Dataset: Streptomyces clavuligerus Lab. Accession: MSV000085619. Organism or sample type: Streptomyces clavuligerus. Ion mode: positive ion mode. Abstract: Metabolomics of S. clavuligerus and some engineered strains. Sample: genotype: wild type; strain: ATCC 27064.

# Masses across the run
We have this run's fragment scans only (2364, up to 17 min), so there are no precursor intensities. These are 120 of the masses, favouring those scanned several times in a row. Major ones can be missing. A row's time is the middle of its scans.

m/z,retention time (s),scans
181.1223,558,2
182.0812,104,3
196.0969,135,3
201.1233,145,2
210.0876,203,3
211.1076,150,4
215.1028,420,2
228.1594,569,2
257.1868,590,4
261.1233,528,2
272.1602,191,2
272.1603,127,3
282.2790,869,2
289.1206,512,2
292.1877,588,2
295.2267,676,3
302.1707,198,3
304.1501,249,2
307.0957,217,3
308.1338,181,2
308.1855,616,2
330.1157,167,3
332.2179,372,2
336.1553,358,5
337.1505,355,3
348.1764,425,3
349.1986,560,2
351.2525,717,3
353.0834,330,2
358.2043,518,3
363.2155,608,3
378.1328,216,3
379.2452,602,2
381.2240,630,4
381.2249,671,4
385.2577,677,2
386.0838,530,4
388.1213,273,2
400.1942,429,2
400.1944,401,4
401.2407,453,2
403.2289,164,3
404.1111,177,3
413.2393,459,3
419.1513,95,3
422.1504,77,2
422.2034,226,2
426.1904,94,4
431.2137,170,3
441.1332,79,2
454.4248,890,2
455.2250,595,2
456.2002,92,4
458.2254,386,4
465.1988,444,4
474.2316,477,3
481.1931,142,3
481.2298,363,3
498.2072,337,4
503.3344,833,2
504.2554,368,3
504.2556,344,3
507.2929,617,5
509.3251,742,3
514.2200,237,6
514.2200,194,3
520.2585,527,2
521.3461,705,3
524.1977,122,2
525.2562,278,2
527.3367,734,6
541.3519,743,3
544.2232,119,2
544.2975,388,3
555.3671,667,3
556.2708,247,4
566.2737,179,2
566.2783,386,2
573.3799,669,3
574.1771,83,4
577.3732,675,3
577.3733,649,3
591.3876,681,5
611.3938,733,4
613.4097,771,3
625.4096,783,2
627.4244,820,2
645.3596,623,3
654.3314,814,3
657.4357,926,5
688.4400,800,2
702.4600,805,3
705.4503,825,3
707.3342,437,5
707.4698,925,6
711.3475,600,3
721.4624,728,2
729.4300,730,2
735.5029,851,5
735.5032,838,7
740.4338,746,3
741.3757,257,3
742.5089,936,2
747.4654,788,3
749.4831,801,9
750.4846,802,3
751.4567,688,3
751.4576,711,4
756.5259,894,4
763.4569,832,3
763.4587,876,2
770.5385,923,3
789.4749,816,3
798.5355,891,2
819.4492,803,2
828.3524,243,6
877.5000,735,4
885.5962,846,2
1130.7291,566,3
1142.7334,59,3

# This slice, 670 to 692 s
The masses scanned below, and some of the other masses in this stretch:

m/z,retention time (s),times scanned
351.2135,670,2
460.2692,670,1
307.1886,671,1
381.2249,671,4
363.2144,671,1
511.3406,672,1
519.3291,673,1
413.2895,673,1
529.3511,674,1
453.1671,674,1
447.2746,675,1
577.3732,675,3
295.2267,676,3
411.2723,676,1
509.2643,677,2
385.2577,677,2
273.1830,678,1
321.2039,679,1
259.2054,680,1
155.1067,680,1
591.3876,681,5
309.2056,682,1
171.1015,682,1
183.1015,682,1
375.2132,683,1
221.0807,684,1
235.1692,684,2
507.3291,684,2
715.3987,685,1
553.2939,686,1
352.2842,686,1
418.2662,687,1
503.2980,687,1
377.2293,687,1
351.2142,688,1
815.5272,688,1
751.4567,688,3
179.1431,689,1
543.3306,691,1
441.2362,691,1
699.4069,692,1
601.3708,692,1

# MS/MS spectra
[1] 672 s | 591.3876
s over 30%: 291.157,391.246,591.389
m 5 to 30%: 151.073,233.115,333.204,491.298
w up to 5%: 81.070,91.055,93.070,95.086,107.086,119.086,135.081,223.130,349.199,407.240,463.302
Small ions: 135.081 C9H11O+, 119.086 C9H11+, 107.086 C8H11+, 95.086 C7H11+. Formula candidates: C32H56NaO8+, score 0.10.

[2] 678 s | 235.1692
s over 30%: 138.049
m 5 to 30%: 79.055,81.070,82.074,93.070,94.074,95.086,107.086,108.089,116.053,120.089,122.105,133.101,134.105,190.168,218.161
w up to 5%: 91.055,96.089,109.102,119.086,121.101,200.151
C15H23O2+; most likely C15H22O2 as [M+H]+. No structure assigned. Some main peaks are unassigned, so the spectrum may be mixed.

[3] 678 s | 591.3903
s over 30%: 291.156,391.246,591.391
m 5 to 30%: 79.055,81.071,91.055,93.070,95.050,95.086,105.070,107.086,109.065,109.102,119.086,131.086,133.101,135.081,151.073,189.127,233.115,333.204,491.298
Small ions: 135.081 C9H11O+, 133.101 C10H13+, 131.086 C10H11+, 119.086 C9H11+, 109.102 C8H13+, 109.065 C7H9O+, 107.086 C8H11+, 105.070 C8H9+, 95.086 C7H11+, 95.050 C6H7O+, 93.070 C7H9+, 91.055 C7H7+.

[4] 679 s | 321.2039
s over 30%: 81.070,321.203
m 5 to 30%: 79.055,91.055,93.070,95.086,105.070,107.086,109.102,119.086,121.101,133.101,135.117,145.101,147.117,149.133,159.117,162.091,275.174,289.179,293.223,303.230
Best ion formula, uncertain: C17H30NaO4+. Estimated probability 0.59.
Annotated peaks: m/z 79.055 C6H7+; m/z 81.070 C6H9+; m/z 91.055 C7H7+; m/z 93.070 C7H9+; m/z 95.086 C7H11+; m/z 105.070 C8H9+; m/z 107.086 C8H11+; m/z 109.102 C8H13+; m/z 119.086 C9H11+; m/z 121.101 C9H13+; m/z 133.101 C10H13+; m/z 135.117 C10H15+ (loss of C7H15NaO4); m/z 145.101 C11H13+; m/z 147.117 C11H15+; m/z 149.133 C11H17+ (loss of C6H13NaO4); m/z 159.117 C12H15+; m/z 321.203 C17H30NaO4+ (precursor)

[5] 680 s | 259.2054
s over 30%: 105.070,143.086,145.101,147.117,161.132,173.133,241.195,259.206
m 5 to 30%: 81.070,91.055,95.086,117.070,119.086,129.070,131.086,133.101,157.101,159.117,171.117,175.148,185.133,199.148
The ion is C18H27O+. Estimated probability 1.00.
Annotated peaks: m/z 81.070 C6H9+ (loss of C12H18O); m/z 91.055 C7H7+ (loss of C11H20O); m/z 95.086 C7H11+ (loss of C11H16O); m/z 105.070 C8H9+ (loss of C10H18O); m/z 117.070 C9H9+ (loss of C9H18O); m/z 119.086 C9H11+ (loss of C9H16O); m/z 129.070 C10H9+ (loss of C8H18O); m/z 131.086 C10H11+ (loss of C8H16O); m/z 133.101 C10H13+ (loss of C8H14O); m/z 143.086 C11H11+ (loss of C7H16O); m/z 145.101 C11H13+ (loss of C7H14O); m/z 147.117 C11H15+ (loss of C7H12O); m/z 157.101 C12H13+ (loss of C6H14O); m/z 159.117 C12H15+ (loss of C6H12O); m/z 161.132 C12H17+ (loss of C6H10O); m/z 171.117 C13H15+ (loss of C5H12O); m/z 173.133 C13H17+ (loss of C5H10O); m/z 175.148 C13H19+ (loss of C5H8O); m/z 185.133 C14H17+ (loss of C4H10O); m/z 199.148 C15H19+ (loss of C3H8O); m/z 241.195 C18H25+ (loss of H2O); m/z 259.206 C18H27O+ (precursor)

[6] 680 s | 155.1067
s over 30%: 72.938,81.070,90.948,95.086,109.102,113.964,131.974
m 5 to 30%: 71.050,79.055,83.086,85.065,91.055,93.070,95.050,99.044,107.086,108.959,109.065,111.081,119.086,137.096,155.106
C9H15O2+; most likely C9H14O2 as [M+H]+. No structure assigned. Estimated probability 0.82.
Annotated peaks: m/z 71.050 C4H7O+ (loss of C5H8O); m/z 79.055 C6H7+ (loss of C3H8O2); m/z 81.070 C6H9+ (loss of C3H6O2); m/z 83.086 C6H11+ (loss of C3H4O2); m/z 85.065 C5H9O+ (loss of C4H6O); m/z 91.055 C7H7+; m/z 93.070 C7H9+ (loss of C2H6O2); m/z 95.050 C6H7O+ (loss of C3H8O); m/z 95.086 C7H11+ (loss of C2H4O2); m/z 99.044 C5H7O2+ (loss of C4H8); m/z 107.086 C8H11+ (loss of CH4O2); m/z 109.065 C7H9O+ (loss of C2H6O); m/z 109.102 C8H13+ (loss of CH2O2); m/z 111.081 C7H11O+ (loss of C2H4O); m/z 119.086 C9H11+ (loss of 2 H2O); m/z 137.096 C9H13O+ (loss of H2O); m/z 155.106 C9H15O2+ (precursor)
Chance of each structure for C9H14O2 [M+H]+: 4-Oxo-2-nonenal, CCCCCC(=O)C=CC=O 6%; 5-pentyl-3H-furan-2-one, CCCCCC1=CCC(=O)O1 6%; 2-propan-2-ylcyclohexane-1,4-dione, CC(C)C1CC(=O)CCC1=O 3%; other 85%

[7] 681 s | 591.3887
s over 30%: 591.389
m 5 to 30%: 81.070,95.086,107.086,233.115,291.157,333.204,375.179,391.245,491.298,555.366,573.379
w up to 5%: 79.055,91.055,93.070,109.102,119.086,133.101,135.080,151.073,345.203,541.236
Precursor loses H2O to 573.379. Small ions: 135.080 C9H11O+, 133.101 C10H13+, 119.086 C9H11+, 107.086 C8H11+, 95.086 C7H11+, 93.070 C7H9+, 91.055 C7H7+.

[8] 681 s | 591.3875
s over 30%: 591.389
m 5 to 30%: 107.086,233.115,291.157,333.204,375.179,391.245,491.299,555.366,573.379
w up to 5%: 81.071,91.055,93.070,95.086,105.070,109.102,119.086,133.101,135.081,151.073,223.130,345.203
Precursor loses 2 H2O to 555.366. Small ions: 135.081 C9H11O+, 133.101 C10H13+, 119.086 C9H11+, 109.102 C8H13+, 107.086 C8H11+, 105.070 C8H9+, 95.086 C7H11+, 93.070 C7H9+. Formula candidates: C33H52N4NaO4+, score 0.12.

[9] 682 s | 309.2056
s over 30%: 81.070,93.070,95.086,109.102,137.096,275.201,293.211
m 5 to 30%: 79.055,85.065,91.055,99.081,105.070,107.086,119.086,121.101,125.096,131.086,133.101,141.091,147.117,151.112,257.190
The ion is C18H29O4+. Estimated probability 0.99.
Annotated peaks: m/z 79.055 C6H7+; m/z 81.070 C6H9+; m/z 85.065 C5H9O+; m/z 91.055 C7H7+; m/z 93.070 C7H9+; m/z 95.086 C7H11+; m/z 99.081 C6H11O+; m/z 105.070 C8H9+; m/z 107.086 C8H11+; m/z 109.102 C8H13+; m/z 119.086 C9H11+ (loss of C9H18O4); m/z 121.101 C9H13+ (loss of C9H16O4); m/z 125.096 C8H13O+ (loss of C10H16O3); m/z 131.086 C10H11+ (loss of C8H18O4); m/z 133.101 C10H13+ (loss of C8H16O4); m/z 137.096 C9H13O+ (loss of C9H16O3); m/z 141.091 C8H13O2+ (loss of C10H16O2); m/z 147.117 C11H15+ (loss of C7H14O4); m/z 151.112 C10H15O+ (loss of C8H14O3)

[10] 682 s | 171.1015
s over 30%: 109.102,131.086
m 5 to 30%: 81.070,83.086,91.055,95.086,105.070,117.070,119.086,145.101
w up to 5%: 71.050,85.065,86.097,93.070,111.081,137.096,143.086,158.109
C9H15O3+; most likely C9H14O3 as [M+H]+. No structure assigned. Estimated probability 0.83.
Annotated peaks: m/z 81.070 C6H9+ (loss of C3H6O3); m/z 83.086 C6H11+ (loss of C3H4O3); m/z 91.055 C7H7+; m/z 93.070 C7H9+ (loss of C2H6O3); m/z 95.086 C7H11+ (loss of C2H4O3); m/z 105.070 C8H9+; m/z 109.102 C8H13+ (loss of CH2O3); m/z 117.070 C9H9+ (loss of 3 H2O)

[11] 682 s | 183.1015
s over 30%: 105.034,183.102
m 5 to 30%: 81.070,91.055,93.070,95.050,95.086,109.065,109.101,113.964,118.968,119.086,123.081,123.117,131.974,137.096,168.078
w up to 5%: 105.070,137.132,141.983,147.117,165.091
C10H15O3+; most likely C10H14O3 as [M+H]+. No structure assigned. Estimated probability 0.82.
Annotated peaks: m/z 81.070 C6H9+ (loss of C4H6O3); m/z 91.055 C7H7+ (loss of C3H8O3); m/z 93.070 C7H9+ (loss of C3H6O3); m/z 95.050 C6H7O+ (loss of C4H8O2); m/z 95.086 C7H11+ (loss of C3H4O3); m/z 105.034 C7H5O+; m/z 105.070 C8H9+ (loss of C2H6O3); m/z 109.065 C7H9O+ (loss of C3H6O2); m/z 109.101 C8H13+ (loss of C2H2O3); m/z 119.086 C9H11+ (loss of CH2O2 + H2O); m/z 123.081 C8H11O+ (loss of C2H4O2); m/z 137.096 C9H13O+ (loss of CH2O2); m/z 165.091 C10H13O2+ (loss of H2O); m/z 183.102 C10H15O3+ (precursor)

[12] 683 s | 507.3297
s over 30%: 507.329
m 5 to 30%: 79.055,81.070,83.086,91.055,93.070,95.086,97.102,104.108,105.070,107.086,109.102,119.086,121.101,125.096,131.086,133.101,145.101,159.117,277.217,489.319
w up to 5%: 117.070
Precursor loses H2O to 489.319. Small ions: 159.117 C12H15+, 145.101 C11H13+, 133.101 C10H13+, 131.086 C10H11+, 125.096 C8H13O+, 121.101 C9H13+, 119.086 C9H11+, 117.070 C9H9+, 109.102 C8H13+, 107.086 C8H11+, 105.070 C8H9+, 104.108 C5H14NO+, 97.102 C7H13+, 95.086 C7H11+, 93.070 C7H9+, 91.055 C7H7+, 79.055 C6H7+.

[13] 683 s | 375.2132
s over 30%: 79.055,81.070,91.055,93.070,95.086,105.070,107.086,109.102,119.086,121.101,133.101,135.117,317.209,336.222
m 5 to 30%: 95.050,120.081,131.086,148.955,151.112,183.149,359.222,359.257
Small ions: 151.112 C10H15O+, 135.117 C10H15+, 133.101 C10H13+, 131.086 C10H11+, 121.101 C9H13+, 120.081 C8H10N+, 119.086 C9H11+, 109.102 C8H13+, 107.086 C8H11+, 105.070 C8H9+, 95.086 C7H11+, 95.050 C6H7O+, 93.070 C7H9+, 91.055 C7H7+.

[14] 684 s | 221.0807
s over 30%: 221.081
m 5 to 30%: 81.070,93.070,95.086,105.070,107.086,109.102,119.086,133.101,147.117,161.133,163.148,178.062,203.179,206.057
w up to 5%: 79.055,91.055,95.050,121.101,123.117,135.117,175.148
The ion is C12H13O4+. Estimated probability 0.93.
Annotated peaks: m/z 79.055 C6H7+ (loss of C6H6O4); m/z 81.070 C6H9+ (loss of C6H4O4); m/z 91.055 C7H7+ (loss of C5H6O4); m/z 93.070 C7H9+ (loss of C5H4O4); m/z 95.050 C6H7O+ (loss of C6H6O3); m/z 105.070 C8H9+ (loss of C4H4O4); m/z 107.086 C8H11+ (loss of C4H2O4); m/z 119.086 C9H11+ (loss of C3H2O4); m/z 121.101 C9H13+ (loss of C3O4); m/z 133.101 C10H13+ (loss of C2O4); m/z 178.062 C10H10O3+•; m/z 206.057 C11H10O4+•; m/z 221.081 C12H13O4+ (precursor)

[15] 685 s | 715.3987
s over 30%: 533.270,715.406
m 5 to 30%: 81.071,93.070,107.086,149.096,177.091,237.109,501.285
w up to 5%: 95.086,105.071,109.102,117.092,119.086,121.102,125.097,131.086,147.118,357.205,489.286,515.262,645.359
Small ions: 149.096 C10H13O+, 121.102 C9H13+, 93.070 C7H9+.

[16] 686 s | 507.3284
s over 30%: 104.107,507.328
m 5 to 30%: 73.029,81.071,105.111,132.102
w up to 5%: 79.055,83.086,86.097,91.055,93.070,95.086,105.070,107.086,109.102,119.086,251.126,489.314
Small ions: 132.102 C6H14NO2+, 104.107 C5H14NO+. Formula candidates: C24H47N2O9+, score 0.18.

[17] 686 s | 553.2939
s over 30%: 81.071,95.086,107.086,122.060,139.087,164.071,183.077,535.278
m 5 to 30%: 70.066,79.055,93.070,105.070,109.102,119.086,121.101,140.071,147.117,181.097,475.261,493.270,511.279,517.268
Small ions: 147.117 C11H15+, 140.071 C7H10NO2+, 139.087 C7H11N2O+, 122.060 C7H8NO+, 121.101 C9H13+, 119.086 C9H11+, 109.102 C8H13+, 107.086 C8H11+, 105.070 C8H9+, 95.086 C7H11+, 93.070 C7H9+.

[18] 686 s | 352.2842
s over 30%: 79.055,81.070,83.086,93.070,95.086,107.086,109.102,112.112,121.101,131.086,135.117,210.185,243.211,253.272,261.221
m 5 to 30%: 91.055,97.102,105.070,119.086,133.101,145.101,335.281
The ion is C21H38NO3+. Estimated probability 0.98.
Annotated peaks: m/z 79.055 C6H7+; m/z 81.070 C6H9+; m/z 83.086 C6H11+; m/z 91.055 C7H7+; m/z 93.070 C7H9+; m/z 95.086 C7H11+; m/z 97.102 C7H13+; m/z 105.070 C8H9+; m/z 107.086 C8H11+; m/z 109.102 C8H13+; m/z 112.112 C7H14N+; m/z 119.086 C9H11+; m/z 121.101 C9H13+; m/z 131.086 C10H11+; m/z 133.101 C10H13+; m/z 135.117 C10H15+; m/z 145.101 C11H13+; m/z 210.185 C13H24NO+ (loss of C8H14O2); m/z 243.211 C18H27+; m/z 261.221 C18H29O+ (loss of C3H9NO2)

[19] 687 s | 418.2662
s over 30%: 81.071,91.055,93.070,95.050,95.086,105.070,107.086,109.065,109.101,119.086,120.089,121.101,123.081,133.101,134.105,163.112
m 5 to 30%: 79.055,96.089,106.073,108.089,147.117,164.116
Small ions: 163.112 C11H15O+, 147.117 C11H15+, 133.101 C10H13+, 123.081 C8H11O+, 121.101 C9H13+, 119.086 C9H11+, 109.101 C8H13+, 109.065 C7H9O+, 107.086 C8H11+, 105.070 C8H9+, 95.086 C7H11+, 95.050 C6H7O+, 93.070 C7H9+, 91.055 C7H7+.

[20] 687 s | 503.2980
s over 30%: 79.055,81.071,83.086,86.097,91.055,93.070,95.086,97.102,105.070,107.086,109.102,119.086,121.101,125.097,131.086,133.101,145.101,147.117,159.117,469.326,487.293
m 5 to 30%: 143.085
Small ions: 159.117 C12H15+, 147.117 C11H15+, 145.101 C11H13+, 143.085 C11H11+, 133.101 C10H13+, 131.086 C10H11+, 125.097 C8H13O+, 121.101 C9H13+, 119.086 C9H11+, 109.102 C8H13+, 107.086 C8H11+, 105.070 C8H9+, 97.102 C7H13+, 95.086 C7H11+, 93.070 C7H9+, 91.055 C7H7+, 86.097 C5H12N+.

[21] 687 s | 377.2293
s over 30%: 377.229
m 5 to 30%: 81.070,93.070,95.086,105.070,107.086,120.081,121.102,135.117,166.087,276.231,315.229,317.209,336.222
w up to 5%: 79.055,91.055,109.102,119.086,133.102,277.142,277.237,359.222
Precursor loses C2H4O2 to 317.209. Small ions: 166.087 C9H12NO2+, 135.117 C10H15+, 133.102 C10H13+, 121.102 C9H13+, 120.081 C8H10N+, 119.086 C9H11+, 109.102 C8H13+, 107.086 C8H11+, 105.070 C8H9+, 95.086 C7H11+, 93.070 C7H9+, 91.055 C7H7+.

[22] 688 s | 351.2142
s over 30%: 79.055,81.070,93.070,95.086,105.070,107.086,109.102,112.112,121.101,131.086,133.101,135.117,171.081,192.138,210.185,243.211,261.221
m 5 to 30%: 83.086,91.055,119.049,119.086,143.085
Small ions: 143.085 C11H11+, 135.117 C10H15+, 133.101 C10H13+, 131.086 C10H11+, 121.101 C9H13+, 119.086 C9H11+, 112.112 C7H14N+, 109.102 C8H13+, 107.086 C8H11+, 105.070 C8H9+, 95.086 C7H11+, 93.070 C7H9+, 91.055 C7H7+.

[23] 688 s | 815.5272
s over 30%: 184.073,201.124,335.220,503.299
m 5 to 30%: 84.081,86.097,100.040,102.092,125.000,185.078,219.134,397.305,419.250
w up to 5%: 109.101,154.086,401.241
Small ions: 102.092 C5H12NO+, 100.040 C4H6NO2+, 86.097 C5H12N+.

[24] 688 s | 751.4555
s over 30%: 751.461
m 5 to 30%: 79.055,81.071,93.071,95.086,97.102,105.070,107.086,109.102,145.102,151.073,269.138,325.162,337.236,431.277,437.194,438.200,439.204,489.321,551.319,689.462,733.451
Small ions: 109.102 C8H13+, 105.070 C8H9+.

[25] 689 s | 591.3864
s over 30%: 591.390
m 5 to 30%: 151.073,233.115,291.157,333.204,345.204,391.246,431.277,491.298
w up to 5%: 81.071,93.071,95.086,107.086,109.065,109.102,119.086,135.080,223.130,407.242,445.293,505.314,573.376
C32H56NaO8+; most likely C32H56O8 as [M+Na]+. No structure assigned. A better scan would help confirm this. Estimated probability 0.80.
Annotated peaks: m/z 81.071 C6H9+; m/z 93.071 C7H9+; m/z 95.086 C7H11+; m/z 107.086 C8H11+; m/z 109.065 C7H9O+; m/z 109.102 C8H13+; m/z 119.086 C9H11+; m/z 135.080 C9H11O+; m/z 151.073 C7H12NaO2+; m/z 223.130 C11H20NaO3+; m/z 233.115 C12H18NaO3+; m/z 291.157 C15H24NaO4+; m/z 333.204 C18H30NaO4+; m/z 345.204 C19H30NaO4+; m/z 391.246 C21H36NaO5+; m/z 407.242 C21H36NaO6+ (loss of C11H20O2); m/z 431.277 C24H40NaO5+ (loss of C8H16O3); m/z 445.293 C25H42NaO5+ (loss of C7H14O3); m/z 491.298 C26H44NaO7+ (loss of C6H12O); m/z 505.314 C27H46NaO7+ (loss of C5H10O); m/z 573.376 C32H54NaO7+ (loss of H2O); m/z 591.390 C32H56NaO8+ (precursor)

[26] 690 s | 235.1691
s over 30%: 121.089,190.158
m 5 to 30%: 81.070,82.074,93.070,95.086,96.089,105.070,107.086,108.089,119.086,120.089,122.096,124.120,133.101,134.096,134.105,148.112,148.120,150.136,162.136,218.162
C15H23O2+; most likely C15H22O2 as [M+H]+. No structure assigned. Some main peaks are unassigned, so the spectrum may be mixed.

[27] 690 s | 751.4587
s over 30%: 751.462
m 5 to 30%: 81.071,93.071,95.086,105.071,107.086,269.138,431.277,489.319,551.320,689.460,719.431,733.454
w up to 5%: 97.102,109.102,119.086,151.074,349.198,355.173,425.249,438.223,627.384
Small ions: 119.086 C9H11+, 109.102 C8H13+, 107.086 C8H11+.

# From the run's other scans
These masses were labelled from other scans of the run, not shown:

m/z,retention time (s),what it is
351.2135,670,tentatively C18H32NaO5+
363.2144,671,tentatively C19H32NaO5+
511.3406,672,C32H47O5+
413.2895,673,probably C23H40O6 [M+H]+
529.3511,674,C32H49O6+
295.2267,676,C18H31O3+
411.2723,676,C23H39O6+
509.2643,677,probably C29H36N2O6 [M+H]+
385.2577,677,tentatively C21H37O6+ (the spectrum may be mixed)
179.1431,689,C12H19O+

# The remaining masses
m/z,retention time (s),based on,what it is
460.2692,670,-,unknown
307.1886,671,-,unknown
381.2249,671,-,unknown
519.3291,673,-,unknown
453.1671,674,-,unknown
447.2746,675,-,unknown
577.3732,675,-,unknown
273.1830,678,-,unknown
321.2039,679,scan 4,tentatively C17H30NaO4+
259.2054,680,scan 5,C18H27O+
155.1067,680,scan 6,probably C9H14O2 [M+H]+
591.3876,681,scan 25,probably C32H56O8 [M+Na]+
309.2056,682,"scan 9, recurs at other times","C18H29O4+ (perhaps background, or a peak's tail)"
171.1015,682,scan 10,probably C9H14O3 [M+H]+
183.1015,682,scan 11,probably C10H14O3 [M+H]+
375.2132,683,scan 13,unknown
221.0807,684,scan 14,C12H13O4+
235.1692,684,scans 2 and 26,probably C15H22O2 [M+H]+ (the spectrum may be mixed)
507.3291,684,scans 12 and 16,unknown
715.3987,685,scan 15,unknown
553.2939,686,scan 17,unknown
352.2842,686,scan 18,C21H38NO3+
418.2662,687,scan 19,unknown
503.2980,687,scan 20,unknown
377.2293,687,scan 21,unknown
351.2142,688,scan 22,unknown
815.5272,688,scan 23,unknown
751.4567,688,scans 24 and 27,unknown
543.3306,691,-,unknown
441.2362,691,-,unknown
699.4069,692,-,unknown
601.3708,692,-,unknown